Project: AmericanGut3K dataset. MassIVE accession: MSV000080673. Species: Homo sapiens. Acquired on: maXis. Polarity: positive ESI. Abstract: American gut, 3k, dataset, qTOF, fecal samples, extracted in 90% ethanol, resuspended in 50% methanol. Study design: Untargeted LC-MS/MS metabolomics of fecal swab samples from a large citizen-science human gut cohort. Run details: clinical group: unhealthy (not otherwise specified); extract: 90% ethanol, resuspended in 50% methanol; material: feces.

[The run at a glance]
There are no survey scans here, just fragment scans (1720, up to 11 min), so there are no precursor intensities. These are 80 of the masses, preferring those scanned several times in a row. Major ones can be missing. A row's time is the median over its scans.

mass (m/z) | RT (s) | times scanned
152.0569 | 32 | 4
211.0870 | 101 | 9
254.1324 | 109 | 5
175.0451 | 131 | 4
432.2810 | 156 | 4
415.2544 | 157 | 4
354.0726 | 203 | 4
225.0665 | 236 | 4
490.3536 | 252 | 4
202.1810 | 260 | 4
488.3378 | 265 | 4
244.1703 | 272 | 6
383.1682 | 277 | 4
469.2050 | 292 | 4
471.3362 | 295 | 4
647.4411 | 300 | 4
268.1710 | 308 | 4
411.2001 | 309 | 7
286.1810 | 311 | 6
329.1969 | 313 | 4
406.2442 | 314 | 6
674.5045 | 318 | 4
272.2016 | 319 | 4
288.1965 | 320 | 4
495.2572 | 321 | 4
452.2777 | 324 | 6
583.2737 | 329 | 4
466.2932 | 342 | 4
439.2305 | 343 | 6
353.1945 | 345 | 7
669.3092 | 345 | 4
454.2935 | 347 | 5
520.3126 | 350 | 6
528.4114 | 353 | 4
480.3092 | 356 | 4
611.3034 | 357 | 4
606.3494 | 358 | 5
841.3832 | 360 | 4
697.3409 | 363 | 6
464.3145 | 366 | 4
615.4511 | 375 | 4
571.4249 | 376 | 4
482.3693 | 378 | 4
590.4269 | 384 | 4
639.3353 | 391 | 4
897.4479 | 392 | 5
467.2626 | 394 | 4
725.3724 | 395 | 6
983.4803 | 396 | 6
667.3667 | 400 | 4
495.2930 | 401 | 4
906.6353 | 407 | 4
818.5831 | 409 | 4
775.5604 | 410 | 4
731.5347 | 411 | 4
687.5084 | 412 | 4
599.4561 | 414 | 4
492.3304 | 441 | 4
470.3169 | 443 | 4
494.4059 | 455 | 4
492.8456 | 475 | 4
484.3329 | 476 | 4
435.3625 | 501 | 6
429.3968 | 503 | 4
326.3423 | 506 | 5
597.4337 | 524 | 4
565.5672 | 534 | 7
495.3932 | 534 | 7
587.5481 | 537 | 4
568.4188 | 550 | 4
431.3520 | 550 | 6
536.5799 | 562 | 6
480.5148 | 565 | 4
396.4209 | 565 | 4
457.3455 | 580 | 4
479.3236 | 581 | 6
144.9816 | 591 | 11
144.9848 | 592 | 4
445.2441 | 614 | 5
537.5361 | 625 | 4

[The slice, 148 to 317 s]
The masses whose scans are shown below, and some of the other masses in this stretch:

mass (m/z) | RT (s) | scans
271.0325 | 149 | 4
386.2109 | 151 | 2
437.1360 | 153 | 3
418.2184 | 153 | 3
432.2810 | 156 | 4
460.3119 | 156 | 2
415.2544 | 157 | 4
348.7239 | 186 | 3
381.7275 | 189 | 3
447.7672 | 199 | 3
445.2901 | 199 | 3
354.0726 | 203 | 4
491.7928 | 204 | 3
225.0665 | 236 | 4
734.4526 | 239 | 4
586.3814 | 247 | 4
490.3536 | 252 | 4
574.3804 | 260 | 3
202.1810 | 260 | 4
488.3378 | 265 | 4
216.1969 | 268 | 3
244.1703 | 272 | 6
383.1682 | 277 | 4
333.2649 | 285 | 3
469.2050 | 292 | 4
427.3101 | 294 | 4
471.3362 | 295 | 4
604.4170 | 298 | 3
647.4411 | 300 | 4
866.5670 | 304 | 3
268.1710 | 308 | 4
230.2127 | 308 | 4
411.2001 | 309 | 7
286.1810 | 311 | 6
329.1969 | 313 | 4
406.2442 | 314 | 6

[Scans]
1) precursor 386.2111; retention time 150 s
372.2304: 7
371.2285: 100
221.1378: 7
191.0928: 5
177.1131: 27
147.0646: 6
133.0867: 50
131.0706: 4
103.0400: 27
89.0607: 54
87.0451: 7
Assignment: Reads as magnesium adduct ion (MgC13H34N2O9+).

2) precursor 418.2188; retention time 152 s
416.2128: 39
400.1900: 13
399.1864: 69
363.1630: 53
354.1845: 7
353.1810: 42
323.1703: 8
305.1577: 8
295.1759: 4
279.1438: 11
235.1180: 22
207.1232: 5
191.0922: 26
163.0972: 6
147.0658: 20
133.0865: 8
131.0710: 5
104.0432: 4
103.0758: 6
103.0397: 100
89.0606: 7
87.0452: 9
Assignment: Low-mass fragments fit 103.0758 C5H11O2+, 103.0397 C4H7O3+, 89.0606 C4H9O2+. No confident formula. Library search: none.

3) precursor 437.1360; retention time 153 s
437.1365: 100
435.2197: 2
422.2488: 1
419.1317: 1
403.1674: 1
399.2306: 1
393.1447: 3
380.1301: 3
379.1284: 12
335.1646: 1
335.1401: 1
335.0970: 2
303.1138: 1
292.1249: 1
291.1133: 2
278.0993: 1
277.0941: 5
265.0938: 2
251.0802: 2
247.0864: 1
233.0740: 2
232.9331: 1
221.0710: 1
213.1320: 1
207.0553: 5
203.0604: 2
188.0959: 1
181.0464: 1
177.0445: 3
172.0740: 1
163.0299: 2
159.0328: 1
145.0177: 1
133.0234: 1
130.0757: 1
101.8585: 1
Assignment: Reads as metal adduct ion.

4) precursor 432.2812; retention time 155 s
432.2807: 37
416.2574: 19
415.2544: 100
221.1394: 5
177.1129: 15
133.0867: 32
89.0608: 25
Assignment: [M+NH4]+ of C18H38O10; best candidate, uncertain: Nonaethylene glycol, OCCOCCOCCOCCOCCOCCOCCOCCOCCO. This ion alone may not settle the call.
Peaks: m/z 415.2544 C18H39O10+; m/z 432.2807 precursor

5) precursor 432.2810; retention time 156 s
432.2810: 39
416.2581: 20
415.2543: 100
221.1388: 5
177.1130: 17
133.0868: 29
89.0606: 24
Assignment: [M+NH4]+ of C18H38O10; best candidate, uncertain: Nonaethylene glycol, OCCOCCOCCOCCOCCOCCOCCOCCOCCO. This ion alone may not settle the call.
Peaks: m/z 221.1388 C10H21O5+; m/z 415.2543 C18H39O10+; m/z 432.2810 precursor

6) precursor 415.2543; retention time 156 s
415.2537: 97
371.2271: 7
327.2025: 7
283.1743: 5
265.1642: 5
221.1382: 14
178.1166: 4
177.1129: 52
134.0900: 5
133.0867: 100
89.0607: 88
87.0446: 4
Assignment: Comes out with scan 4, and together they fit one molecule, C18H38O10, as [M+NH4]+ there and [M+H]+ here. So this ion is probably C18H39O10+.

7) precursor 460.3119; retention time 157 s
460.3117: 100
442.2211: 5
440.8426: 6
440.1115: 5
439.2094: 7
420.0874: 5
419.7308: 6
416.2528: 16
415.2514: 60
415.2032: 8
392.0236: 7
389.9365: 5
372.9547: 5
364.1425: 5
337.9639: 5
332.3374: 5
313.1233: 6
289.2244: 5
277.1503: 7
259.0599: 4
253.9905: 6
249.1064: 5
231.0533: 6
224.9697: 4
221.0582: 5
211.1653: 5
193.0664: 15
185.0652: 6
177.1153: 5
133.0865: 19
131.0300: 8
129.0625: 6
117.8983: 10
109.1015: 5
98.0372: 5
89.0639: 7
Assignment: Best ion formula, uncertain: C20H46NO10+. A better scan would help confirm this.

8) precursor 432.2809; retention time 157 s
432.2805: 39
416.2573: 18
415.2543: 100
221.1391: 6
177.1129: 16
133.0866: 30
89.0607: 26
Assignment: Likely Nonaethylene glycol, OCCOCCOCCOCCOCCOCCOCCOCCOCCO (C18H38O10, [M+NH4]+). Likely class: Organooxygen compounds.
Chance of each structure for C18H38O10 [M+NH4]+: Nonaethylene glycol, OCCOCCOCCOCCOCCOCCOCCOCCOCCO (87%); none of these (13%)
Peaks: m/z 177.1129 C8H17O4+; m/z 221.1391 C10H21O5+; m/z 415.2543 C18H39O10+; m/z 432.2805 precursor

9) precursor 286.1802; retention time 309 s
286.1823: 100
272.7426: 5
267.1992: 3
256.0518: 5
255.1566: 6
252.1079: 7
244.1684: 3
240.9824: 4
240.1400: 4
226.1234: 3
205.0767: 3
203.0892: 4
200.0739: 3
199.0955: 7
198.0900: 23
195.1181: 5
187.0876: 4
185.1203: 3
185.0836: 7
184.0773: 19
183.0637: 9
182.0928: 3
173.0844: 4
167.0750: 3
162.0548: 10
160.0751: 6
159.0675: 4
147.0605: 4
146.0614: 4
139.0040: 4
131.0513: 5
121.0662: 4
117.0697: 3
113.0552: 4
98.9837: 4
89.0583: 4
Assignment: Mass differences fit C2H2O to 244.1684. Low-mass fragments fit 117.0697 C9H9+. No confident formula. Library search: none.

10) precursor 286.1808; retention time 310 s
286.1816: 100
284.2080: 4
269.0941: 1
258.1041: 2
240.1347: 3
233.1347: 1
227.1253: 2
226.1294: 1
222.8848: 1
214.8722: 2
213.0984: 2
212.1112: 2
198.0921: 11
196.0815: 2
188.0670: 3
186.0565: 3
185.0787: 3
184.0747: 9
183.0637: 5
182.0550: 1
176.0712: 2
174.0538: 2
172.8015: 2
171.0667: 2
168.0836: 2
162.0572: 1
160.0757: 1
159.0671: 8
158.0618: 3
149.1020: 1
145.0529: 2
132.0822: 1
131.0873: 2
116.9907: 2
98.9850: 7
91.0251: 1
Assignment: Candidate ion formulas, none certain: C18H24NO2+ 0.49. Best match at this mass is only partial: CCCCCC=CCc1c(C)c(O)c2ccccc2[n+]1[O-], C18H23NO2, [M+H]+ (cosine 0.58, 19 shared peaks).

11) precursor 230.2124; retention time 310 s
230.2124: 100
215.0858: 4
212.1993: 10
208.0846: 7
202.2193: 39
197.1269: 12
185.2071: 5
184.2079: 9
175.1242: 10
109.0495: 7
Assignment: The ion is C13H28NO2+. A better scan would help confirm this.

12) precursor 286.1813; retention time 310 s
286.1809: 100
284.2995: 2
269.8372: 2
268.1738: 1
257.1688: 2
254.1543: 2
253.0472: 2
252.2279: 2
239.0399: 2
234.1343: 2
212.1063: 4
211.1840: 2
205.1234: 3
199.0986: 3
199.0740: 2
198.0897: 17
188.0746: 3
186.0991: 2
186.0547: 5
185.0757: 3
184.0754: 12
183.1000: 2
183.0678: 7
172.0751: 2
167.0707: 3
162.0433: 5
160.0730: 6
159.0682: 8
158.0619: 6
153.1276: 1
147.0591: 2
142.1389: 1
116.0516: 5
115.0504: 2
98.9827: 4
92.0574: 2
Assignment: Candidate ion formulas, none certain: C18H24NO2+ 0.82. Top candidate: [M+H]+ of C18H23NO2. Assuming C18H24NO2+: assigned ions: 254.1543 C17H20NO+, 212.1063 C14H14NO+, 199.0740 C13H11O2+, 198.0897 C13H12NO+, 186.0547 C11H8NO2+, 184.0754 C12H10NO+, 172.0751 C11H10NO+, 153.1276 C10H17O+. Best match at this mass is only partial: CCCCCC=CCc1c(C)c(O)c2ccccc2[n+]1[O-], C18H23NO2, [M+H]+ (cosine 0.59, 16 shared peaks).

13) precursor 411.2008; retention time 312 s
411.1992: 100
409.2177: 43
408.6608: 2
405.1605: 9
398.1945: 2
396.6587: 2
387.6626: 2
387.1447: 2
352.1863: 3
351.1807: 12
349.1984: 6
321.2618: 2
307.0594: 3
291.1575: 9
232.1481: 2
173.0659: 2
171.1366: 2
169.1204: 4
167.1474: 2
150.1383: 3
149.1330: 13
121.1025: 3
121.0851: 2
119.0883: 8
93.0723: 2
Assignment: Best ion formula, uncertain: C19H32NaO8+. A better scan would help confirm this.

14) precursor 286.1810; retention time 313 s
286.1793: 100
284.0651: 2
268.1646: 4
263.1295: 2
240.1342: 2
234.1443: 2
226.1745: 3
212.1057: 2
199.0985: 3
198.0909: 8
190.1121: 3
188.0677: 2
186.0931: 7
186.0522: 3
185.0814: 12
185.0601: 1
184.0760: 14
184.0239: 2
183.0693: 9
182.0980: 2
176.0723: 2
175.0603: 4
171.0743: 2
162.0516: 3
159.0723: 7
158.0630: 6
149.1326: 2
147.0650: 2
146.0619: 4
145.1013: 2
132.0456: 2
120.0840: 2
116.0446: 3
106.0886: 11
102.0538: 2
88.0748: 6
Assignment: Low-mass fragments fit 149.1326 C11H17+, 145.1013 C11H13+, 102.0538 C4H8NO2+, 88.0748 C4H10NO+. No confident formula. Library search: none.

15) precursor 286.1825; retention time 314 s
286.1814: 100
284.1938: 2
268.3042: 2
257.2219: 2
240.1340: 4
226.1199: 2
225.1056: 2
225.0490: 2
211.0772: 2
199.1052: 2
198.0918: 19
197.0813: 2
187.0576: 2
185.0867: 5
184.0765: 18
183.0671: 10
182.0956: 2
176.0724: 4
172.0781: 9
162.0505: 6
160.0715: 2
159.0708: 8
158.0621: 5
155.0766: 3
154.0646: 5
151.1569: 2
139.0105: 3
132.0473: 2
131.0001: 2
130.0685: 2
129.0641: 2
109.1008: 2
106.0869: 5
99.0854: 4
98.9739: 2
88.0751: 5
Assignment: Low-mass fragments fit 109.1008 C8H13+, 106.0869 C4H12NO2+, 88.0751 C4H10NO+. No confident formula. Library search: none.

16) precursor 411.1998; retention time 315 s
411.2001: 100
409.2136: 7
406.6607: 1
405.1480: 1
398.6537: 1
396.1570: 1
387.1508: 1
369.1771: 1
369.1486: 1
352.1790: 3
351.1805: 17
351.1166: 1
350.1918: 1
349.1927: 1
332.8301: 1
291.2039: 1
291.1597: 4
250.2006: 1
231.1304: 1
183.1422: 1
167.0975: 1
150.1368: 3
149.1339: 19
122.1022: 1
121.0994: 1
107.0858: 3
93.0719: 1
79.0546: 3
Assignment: Best ion formula, uncertain: C19H32NaO8+. A better scan would help confirm this.

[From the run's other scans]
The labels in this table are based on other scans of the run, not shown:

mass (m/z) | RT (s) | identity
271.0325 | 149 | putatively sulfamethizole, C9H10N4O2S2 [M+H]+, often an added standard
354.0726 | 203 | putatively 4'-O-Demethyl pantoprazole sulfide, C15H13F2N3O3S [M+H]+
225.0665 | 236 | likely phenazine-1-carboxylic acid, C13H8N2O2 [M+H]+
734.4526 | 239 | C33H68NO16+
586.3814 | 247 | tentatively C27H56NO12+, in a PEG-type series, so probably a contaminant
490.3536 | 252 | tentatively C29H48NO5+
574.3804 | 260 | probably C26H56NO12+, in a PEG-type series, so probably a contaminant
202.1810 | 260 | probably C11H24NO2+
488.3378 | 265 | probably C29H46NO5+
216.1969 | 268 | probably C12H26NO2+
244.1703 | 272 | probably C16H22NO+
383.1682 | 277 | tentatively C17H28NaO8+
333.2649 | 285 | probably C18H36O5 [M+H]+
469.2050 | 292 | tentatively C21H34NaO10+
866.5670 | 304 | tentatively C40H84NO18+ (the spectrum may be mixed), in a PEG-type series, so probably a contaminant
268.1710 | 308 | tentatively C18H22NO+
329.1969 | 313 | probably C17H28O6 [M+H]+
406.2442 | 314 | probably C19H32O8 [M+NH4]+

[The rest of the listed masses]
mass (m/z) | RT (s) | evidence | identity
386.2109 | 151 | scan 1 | probably a magnesium adduct ion, in a PEG-type series, so probably a contaminant
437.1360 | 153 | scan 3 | probably a metal adduct ion
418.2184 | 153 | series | probably an ethoxylated polymer, one of a series 44.026 Da apart in neutral mass
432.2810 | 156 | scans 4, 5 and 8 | likely Nonaethylene glycol, C18H38O10 [M+NH4]+, usually a lab contaminant
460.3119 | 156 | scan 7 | tentatively C20H46NO10+
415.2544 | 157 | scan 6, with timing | probably [M+H]+ of the molecule that gives 432.2810 (likely Nonaethylene glycol), usually a lab contaminant
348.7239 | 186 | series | probably an ethoxylated polymer, one of a series 44.026 Da apart in neutral mass
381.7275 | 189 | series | probably an ethoxylated polymer, one of a series 44.026 Da apart in neutral mass
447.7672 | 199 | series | probably an ethoxylated polymer, one of a series 44.026 Da apart in neutral mass
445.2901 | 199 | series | probably an ethoxylated polymer, one of a series 44.026 Da apart in neutral mass
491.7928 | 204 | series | probably an ethoxylated polymer, one of a series 44.026 Da apart in neutral mass
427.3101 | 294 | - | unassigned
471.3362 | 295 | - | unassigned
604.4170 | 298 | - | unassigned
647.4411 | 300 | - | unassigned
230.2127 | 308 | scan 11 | probably C13H28NO2+
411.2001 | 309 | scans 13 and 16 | tentatively C19H32NaO8+
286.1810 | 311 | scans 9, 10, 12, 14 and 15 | unassigned

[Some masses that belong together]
- At 156 s, 2 masses probably come from one molecule, likely Nonaethylene glycol (C18H38O10), usually a lab contaminant: 432.2810 [M+NH4]+ and 415.2544 [M+H]+.